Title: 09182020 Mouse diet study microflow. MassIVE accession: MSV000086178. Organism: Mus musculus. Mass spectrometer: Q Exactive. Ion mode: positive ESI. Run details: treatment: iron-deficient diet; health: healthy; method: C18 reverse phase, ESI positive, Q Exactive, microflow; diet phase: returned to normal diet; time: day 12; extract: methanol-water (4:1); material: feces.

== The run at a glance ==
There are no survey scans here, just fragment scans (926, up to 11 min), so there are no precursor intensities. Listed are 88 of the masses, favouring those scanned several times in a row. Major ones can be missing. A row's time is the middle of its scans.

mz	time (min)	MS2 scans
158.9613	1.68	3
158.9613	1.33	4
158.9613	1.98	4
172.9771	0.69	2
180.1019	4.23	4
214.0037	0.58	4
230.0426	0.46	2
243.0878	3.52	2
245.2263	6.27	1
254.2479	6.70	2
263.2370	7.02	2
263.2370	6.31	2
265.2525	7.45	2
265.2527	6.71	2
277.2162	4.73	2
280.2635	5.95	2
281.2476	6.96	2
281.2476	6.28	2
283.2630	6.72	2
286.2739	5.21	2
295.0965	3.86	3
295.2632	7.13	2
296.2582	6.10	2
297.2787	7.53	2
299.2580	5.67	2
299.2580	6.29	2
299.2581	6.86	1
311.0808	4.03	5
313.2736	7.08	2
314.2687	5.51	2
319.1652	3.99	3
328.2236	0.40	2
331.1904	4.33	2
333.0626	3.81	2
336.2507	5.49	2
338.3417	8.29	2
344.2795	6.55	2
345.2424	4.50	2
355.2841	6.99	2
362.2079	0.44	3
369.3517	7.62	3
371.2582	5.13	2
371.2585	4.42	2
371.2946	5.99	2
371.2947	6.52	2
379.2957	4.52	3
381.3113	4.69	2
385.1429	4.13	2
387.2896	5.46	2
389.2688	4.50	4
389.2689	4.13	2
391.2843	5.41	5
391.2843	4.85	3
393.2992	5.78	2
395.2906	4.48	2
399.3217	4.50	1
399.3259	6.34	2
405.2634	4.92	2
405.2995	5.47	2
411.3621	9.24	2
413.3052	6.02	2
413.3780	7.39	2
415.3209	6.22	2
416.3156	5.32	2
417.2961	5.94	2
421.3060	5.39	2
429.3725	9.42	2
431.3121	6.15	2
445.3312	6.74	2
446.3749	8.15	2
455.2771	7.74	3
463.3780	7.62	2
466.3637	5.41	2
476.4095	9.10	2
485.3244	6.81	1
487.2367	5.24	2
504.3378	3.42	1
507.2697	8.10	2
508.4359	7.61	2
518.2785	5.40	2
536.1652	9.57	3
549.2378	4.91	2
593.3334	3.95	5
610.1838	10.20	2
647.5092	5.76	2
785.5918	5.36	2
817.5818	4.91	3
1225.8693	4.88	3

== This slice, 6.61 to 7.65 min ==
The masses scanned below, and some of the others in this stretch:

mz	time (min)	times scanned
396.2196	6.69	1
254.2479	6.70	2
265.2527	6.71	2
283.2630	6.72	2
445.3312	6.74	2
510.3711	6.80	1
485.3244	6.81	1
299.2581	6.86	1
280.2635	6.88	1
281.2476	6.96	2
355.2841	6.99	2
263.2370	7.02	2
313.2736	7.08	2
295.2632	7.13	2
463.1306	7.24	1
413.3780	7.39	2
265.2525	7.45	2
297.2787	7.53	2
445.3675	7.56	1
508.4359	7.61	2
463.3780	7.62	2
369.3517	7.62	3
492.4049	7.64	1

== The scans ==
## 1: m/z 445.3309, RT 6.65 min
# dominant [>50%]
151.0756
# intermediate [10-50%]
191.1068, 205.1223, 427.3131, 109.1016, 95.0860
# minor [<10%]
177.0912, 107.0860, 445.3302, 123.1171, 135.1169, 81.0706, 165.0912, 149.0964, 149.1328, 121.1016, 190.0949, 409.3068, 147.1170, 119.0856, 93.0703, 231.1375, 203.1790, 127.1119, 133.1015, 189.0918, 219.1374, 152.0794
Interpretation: C28H45O4+; most likely C28H44O4 as [M+H]+. No structure assigned. Estimated probability 0.89. Class: Prenol lipids.
Peaks:
- 445.3302: C28H45O4+ precursor
- 205.1223: C13H17O2+
- 203.1790: C15H23+
- 191.1068: C12H15O2+
- 189.0918: C12H13O2+
- 177.0912: C11H13O2+
- 165.0912: C10H13O2+
- 151.0756: C9H11O2+
- 149.1328: C11H17+
- 149.0964: C10H13O+
- 147.1170: C11H15+
- 135.1169: C10H15+
- 133.1015: C10H13+
- 127.1119: C8H15O+
- 123.1171: C9H15+
- 119.0856: C9H11+
- 109.1016: C8H13+
- 107.0860: C8H11+
- 95.0860: C7H11+
- 93.0703: C7H9+
- 81.0706: C6H9+

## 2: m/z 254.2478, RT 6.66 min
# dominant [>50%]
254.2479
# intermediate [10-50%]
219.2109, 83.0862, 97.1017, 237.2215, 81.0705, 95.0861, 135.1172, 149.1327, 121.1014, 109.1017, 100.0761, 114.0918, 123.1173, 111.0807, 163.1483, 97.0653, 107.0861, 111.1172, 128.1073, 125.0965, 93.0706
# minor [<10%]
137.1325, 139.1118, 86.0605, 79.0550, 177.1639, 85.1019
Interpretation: C16H32NO+; most likely C16H31NO as [M+H]+. No structure assigned. Estimated probability 0.74. Class: Fatty Acyls.
Peaks:
- 254.2479: C16H32NO+ precursor
- 237.2215: C16H29O+ (loss of NH3)
- 219.2109: C16H27+ (loss of H2O + NH3)
- 177.1639: C13H21+
- 139.1118: C9H15O+ (loss of C7H17N)
- 137.1325: C10H17+ (loss of C6H15NO)
- 135.1172: C10H15+
- 128.1073: C7H14NO+ (loss of C9H18)
- 125.0965: C8H13O+ (loss of C8H19N)
- 123.1173: C9H15+ (loss of C7H17NO)
- 114.0918: C6H12NO+ (loss of C10H20)
- 111.1172: C8H15+ (loss of C8H17NO)
- 111.0807: C7H11O+ (loss of C9H21N)
- 109.1017: C8H13+ (loss of C8H19NO)
- 107.0861: C8H11+
- 100.0761: C5H10NO+ (loss of C11H22)
- 97.1017: C7H13+ (loss of C9H19NO)
- 97.0653: C6H9O+ (loss of C10H23N)
- 95.0861: C7H11+ (loss of C9H21NO)
- 93.0706: C7H9+
- 86.0605: C4H8NO+ (loss of C12H24)
- 85.1019: C6H13+ (loss of C10H19NO)
- 83.0862: C6H11+ (loss of C10H21NO)
- 81.0705: C6H9+ (loss of C10H23NO)
- 79.0550: C6H7+

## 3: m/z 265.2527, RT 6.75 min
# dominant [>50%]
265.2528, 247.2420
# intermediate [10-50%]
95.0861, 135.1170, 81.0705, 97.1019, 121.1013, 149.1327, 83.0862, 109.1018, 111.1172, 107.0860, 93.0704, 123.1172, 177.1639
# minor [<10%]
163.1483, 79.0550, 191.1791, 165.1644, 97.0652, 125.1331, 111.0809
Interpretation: The ion is C18H33O+. Estimated probability 1.00. Class: Fatty Acyls.
Peaks:
- 265.2528: C18H33O+ precursor
- 247.2420: C18H31+ (loss of H2O)
- 191.1791: C14H23+ (loss of C4H10O)
- 177.1639: C13H21+ (loss of C5H12O)
- 165.1644: C12H21+ (loss of C6H12O)
- 163.1483: C12H19+ (loss of C6H14O)
- 149.1327: C11H17+ (loss of C7H16O)
- 135.1170: C10H15+ (loss of C8H18O)
- 125.1331: C9H17+ (loss of C9H16O)
- 123.1172: C9H15+ (loss of C9H18O)
- 111.1172: C8H15+ (loss of C10H18O)
- 111.0809: C7H11O+ (loss of C11H22)
- 109.1018: C8H13+ (loss of C10H20O)
- 107.0860: C8H11+ (loss of C10H22O)
- 97.1019: C7H13+ (loss of C11H20O)
- 97.0652: C6H9O+ (loss of C12H24)
- 95.0861: C7H11+ (loss of C11H22O)
- 93.0704: C7H9+ (loss of C11H24O)
- 83.0862: C6H11+ (loss of C12H22O)
- 81.0705: C6H9+ (loss of C12H24O)
- 79.0550: C6H7+ (loss of C12H26O)

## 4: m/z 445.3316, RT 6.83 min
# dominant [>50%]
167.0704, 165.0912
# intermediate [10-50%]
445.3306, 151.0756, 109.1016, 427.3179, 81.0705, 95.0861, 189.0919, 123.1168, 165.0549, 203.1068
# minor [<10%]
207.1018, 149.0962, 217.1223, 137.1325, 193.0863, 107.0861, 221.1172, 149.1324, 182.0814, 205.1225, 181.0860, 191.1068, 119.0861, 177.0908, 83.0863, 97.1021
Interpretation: Best ion formula, uncertain: C28H45O4+. Estimated probability 0.78.
Peaks:
- 445.3306: C28H45O4+ precursor
- 221.1172: C13H17O3+
- 217.1223: C14H17O2+
- 207.1018: C12H15O3+
- 205.1225: C13H17O2+
- 203.1068: C13H15O2+
- 193.0863: C11H13O3+
- 191.1068: C12H15O2+
- 189.0919: C12H13O2+
- 181.0860: C10H13O3+
- 177.0908: C11H13O2+
- 167.0704: C9H11O3+
- 165.0912: C10H13O2+
- 165.0549: C9H9O3+
- 151.0756: C9H11O2+
- 149.1324: C11H17+
- 149.0962: C10H13O+
- 137.1325: C10H17+
- 123.1168: C9H15+
- 119.0861: C9H11+
- 109.1016: C8H13+
- 107.0861: C8H11+
- 97.1021: C7H13+
- 95.0861: C7H11+
- 83.0863: C6H11+
- 81.0705: C6H9+

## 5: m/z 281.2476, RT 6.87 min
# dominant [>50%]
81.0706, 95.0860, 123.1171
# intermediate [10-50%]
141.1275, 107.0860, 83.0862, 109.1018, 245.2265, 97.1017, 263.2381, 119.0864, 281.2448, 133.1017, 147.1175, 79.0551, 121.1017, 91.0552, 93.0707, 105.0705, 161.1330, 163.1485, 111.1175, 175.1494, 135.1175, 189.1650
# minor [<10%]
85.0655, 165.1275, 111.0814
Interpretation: The ion is C18H33O2+. Estimated probability 1.00. Class: Fatty Acyls.
Peaks:
- 281.2448: C18H33O2+ precursor
- 263.2381: C18H31O+ (loss of H2O)
- 245.2265: C18H29+ (loss of 2 H2O)
- 165.1275: C11H17O+ (loss of C7H16O)
- 163.1485: C12H19+ (loss of C6H14O2)
- 147.1175: C11H15+
- 141.1275: C9H17O+ (loss of C9H16O)
- 135.1175: C10H15+ (loss of C8H18O2)
- 133.1017: C10H13+
- 123.1171: C9H15+ (loss of C9H18O2)
- 119.0864: C9H11+
- 111.1175: C8H15+ (loss of C10H18O2)
- 111.0814: C7H11O+ (loss of C11H22O)
- 109.1018: C8H13+ (loss of C10H20O2)
- 107.0860: C8H11+ (loss of C10H22O2)
- 105.0705: C8H9+
- 97.1017: C7H13+ (loss of C11H20O2)
- 95.0860: C7H11+ (loss of C11H22O2)
- 93.0707: C7H9+ (loss of C11H24O2)
- 91.0552: C7H7+
- 85.0655: C5H9O+ (loss of C13H24O)
- 83.0862: C6H11+ (loss of C12H22O2)
- 81.0706: C6H9+
- 79.0551: C6H7+

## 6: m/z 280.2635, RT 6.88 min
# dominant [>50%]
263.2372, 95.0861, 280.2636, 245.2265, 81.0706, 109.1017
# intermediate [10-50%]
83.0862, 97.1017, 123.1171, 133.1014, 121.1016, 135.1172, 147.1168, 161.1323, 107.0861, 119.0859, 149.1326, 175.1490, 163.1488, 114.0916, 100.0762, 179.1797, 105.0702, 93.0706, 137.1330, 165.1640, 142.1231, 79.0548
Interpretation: The ion is C18H34NO+. Estimated probability 1.00. Class: Fatty Acyls.
Peaks:
- 280.2636: C18H34NO+ precursor
- 263.2372: C18H31O+ (loss of NH3)
- 245.2265: C18H29+ (loss of H2O + NH3)
- 179.1797: C13H23+ (loss of C5H11NO)
- 165.1640: C12H21+ (loss of C6H13NO)
- 163.1488: C12H19+ (loss of C6H15NO)
- 149.1326: C11H17+ (loss of C7H17NO)
- 147.1168: C11H15+
- 142.1231: C8H16NO+ (loss of C10H18)
- 137.1330: C10H17+ (loss of C8H17NO)
- 135.1172: C10H15+ (loss of C8H19NO)
- 133.1014: C10H13+
- 123.1171: C9H15+ (loss of C9H19NO)
- 119.0859: C9H11+
- 114.0916: C6H12NO+ (loss of C12H22)
- 109.1017: C8H13+ (loss of C10H21NO)
- 107.0861: C8H11+ (loss of C10H23NO)
- 105.0702: C8H9+
- 100.0762: C5H10NO+ (loss of C13H24)
- 97.1017: C7H13+ (loss of C11H21NO)
- 95.0861: C7H11+ (loss of C11H23NO)
- 93.0706: C7H9+ (loss of C11H25NO)
- 83.0862: C6H11+ (loss of C12H23NO)
- 81.0706: C6H9+ (loss of C12H25NO)
- 79.0548: C6H7+

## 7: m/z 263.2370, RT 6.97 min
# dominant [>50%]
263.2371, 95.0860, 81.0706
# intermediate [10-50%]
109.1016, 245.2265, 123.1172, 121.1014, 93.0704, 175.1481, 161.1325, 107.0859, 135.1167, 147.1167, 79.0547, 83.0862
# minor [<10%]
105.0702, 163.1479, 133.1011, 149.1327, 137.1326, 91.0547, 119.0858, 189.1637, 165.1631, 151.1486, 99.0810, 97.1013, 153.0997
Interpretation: The ion is C18H31O+. Estimated probability 1.00. Class: Fatty Acyls.
Peaks:
- 263.2371: C18H31O+ precursor
- 245.2265: C18H29+ (loss of H2O)
- 189.1637: C14H21+ (loss of C4H10O)
- 175.1481: C13H19+ (loss of C5H12O)
- 163.1479: C12H19+ (loss of C6H12O)
- 161.1325: C12H17+ (loss of C6H14O)
- 151.1486: C11H19+ (loss of C7H12O)
- 149.1327: C11H17+ (loss of C7H14O)
- 147.1167: C11H15+ (loss of C7H16O)
- 137.1326: C10H17+ (loss of C8H14O)
- 135.1167: C10H15+ (loss of C8H16O)
- 133.1011: C10H13+ (loss of C8H18O)
- 123.1172: C9H15+ (loss of C9H16O)
- 119.0858: C9H11+ (loss of C9H20O)
- 109.1016: C8H13+ (loss of C10H18O)
- 107.0859: C8H11+ (loss of C10H20O)
- 105.0702: C8H9+ (loss of C10H22O)
- 99.0810: C6H11O+ (loss of C12H20)
- 97.1013: C7H13+ (loss of C11H18O)
- 95.0860: C7H11+ (loss of C11H20O)
- 93.0704: C7H9+ (loss of C11H22O)
- 91.0547: C7H7+ (loss of C11H24O)
- 83.0862: C6H11+ (loss of C12H20O)
- 81.0706: C6H9+ (loss of C12H22O)
- 79.0547: C6H7+ (loss of C12H24O)

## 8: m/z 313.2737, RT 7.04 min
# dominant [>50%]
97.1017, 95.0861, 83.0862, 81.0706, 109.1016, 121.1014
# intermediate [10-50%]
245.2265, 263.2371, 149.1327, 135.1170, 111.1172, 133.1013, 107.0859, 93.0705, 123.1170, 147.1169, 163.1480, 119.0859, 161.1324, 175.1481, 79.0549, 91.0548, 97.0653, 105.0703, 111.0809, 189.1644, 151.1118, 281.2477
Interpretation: The ion is C19H37O3+. Estimated probability 0.99. Class: Fatty Acyls.
Peaks:
- 281.2477: C18H33O2+ (loss of CH4O)
- 263.2371: C18H31O+
- 245.2265: C18H29+
- 163.1480: C12H19+
- 161.1324: C12H17+
- 151.1118: C10H15O+
- 149.1327: C11H17+
- 147.1169: C11H15+
- 135.1170: C10H15+
- 133.1013: C10H13+
- 123.1170: C9H15+ (loss of C10H22O3)
- 119.0859: C9H11+
- 111.1172: C8H15+
- 111.0809: C7H11O+
- 109.1016: C8H13+
- 107.0859: C8H11+
- 105.0703: C8H9+
- 97.1017: C7H13+
- 97.0653: C6H9O+
- 95.0861: C7H11+
- 93.0705: C7H9+
- 91.0548: C7H7+
- 83.0862: C6H11+
- 81.0706: C6H9+
- 79.0549: C6H7+

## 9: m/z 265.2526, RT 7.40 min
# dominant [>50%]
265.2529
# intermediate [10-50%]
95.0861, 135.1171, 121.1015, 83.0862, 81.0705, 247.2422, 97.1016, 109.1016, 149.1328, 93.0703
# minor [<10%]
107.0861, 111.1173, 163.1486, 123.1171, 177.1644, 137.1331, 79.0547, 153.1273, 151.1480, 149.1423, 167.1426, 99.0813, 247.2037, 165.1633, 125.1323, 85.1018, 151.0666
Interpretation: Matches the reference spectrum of FA 18:1: C18H34O2, ion [M+H-H2O]+. Class: fatty acid.
Peaks:
- 265.2529: C18H33O+ precursor
- 247.2422: C18H31+ (loss of H2O)
- 177.1644: C13H21+ (loss of C5H12O)
- 165.1633: C12H21+ (loss of C6H12O)
- 163.1486: C12H19+ (loss of C6H14O)
- 153.1273: C10H17O+ (loss of C8H16)
- 151.1480: C11H19+ (loss of C7H14O)
- 149.1328: C11H17+ (loss of C7H16O)
- 137.1331: C10H17+ (loss of C8H16O)
- 135.1171: C10H15+ (loss of C8H18O)
- 125.1323: C9H17+ (loss of C9H16O)
- 123.1171: C9H15+ (loss of C9H18O)
- 111.1173: C8H15+ (loss of C10H18O)
- 109.1016: C8H13+ (loss of C10H20O)
- 107.0861: C8H11+ (loss of C10H22O)
- 99.0813: C6H11O+ (loss of C12H22)
- 97.1016: C7H13+ (loss of C11H20O)
- 95.0861: C7H11+ (loss of C11H22O)
- 93.0703: C7H9+ (loss of C11H24O)
- 85.1018: C6H13+ (loss of C12H20O)
- 83.0862: C6H11+ (loss of C12H22O)
- 81.0705: C6H9+ (loss of C12H24O)
- 79.0547: C6H7+ (loss of C12H26O)

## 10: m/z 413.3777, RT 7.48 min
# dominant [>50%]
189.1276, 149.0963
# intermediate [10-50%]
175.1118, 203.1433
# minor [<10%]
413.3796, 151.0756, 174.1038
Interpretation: The ion is C29H49O+. Estimated probability 1.00. Class: Prenol lipids.
Peaks:
- 413.3796: C29H49O+ precursor
- 203.1433: C14H19O+
- 189.1276: C13H17O+
- 175.1118: C12H15O+
- 149.0963: C10H13O+

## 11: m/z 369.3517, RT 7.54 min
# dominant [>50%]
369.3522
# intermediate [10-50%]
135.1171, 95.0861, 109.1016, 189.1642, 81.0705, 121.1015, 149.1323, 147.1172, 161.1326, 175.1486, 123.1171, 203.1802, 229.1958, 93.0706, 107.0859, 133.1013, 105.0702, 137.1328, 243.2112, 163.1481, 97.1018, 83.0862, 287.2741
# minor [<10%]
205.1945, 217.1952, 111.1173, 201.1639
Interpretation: The ion is C27H45+. Estimated probability 1.00. Class: Steroids and steroid derivatives.
Peaks:
- 369.3522: C27H45+ precursor
- 287.2741: C21H35+ (loss of C6H10)
- 243.2112: C18H27+ (loss of C9H18)
- 229.1958: C17H25+ (loss of C10H20)
- 217.1952: C16H25+ (loss of C11H20)
- 203.1802: C15H23+ (loss of C12H22)
- 201.1639: C15H21+ (loss of C12H24)
- 189.1642: C14H21+ (loss of C13H24)
- 175.1486: C13H19+ (loss of C14H26)
- 163.1481: C12H19+
- 161.1326: C12H17+
- 149.1323: C11H17+
- 147.1172: C11H15+
- 137.1328: C10H17+
- 135.1171: C10H15+
- 133.1013: C10H13+
- 123.1171: C9H15+
- 111.1173: C8H15+
- 109.1016: C8H13+
- 107.0859: C8H11+
- 105.0702: C8H9+
- 97.1018: C7H13+
- 95.0861: C7H11+
- 93.0706: C7H9+
- 83.0862: C6H11+
- 81.0705: C6H9+

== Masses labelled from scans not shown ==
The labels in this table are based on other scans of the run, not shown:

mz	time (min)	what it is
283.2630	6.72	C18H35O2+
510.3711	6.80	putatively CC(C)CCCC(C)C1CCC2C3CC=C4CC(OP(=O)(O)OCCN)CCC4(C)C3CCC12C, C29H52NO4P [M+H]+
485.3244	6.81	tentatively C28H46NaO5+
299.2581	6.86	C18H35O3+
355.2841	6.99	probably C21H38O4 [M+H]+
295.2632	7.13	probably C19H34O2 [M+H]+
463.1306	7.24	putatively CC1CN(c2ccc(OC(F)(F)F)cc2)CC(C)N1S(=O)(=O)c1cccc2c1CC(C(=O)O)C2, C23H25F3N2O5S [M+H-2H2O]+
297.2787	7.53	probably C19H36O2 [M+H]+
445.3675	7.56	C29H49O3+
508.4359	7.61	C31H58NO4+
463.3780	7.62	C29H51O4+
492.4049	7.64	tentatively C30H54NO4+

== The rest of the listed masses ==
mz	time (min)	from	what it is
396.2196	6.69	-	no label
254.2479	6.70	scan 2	probably C16H31NO [M+H]+
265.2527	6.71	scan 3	C18H33O+
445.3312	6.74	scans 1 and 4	probably C28H44O4 [M+H]+
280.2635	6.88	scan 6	C18H34NO+
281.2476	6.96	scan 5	C18H33O2+
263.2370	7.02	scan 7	C18H31O+
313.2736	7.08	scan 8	C19H37O3+
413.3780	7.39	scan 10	C29H49O+
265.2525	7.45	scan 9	putatively FA 18:1, C18H34O2 [M+H-H2O]+
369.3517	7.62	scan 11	C27H45+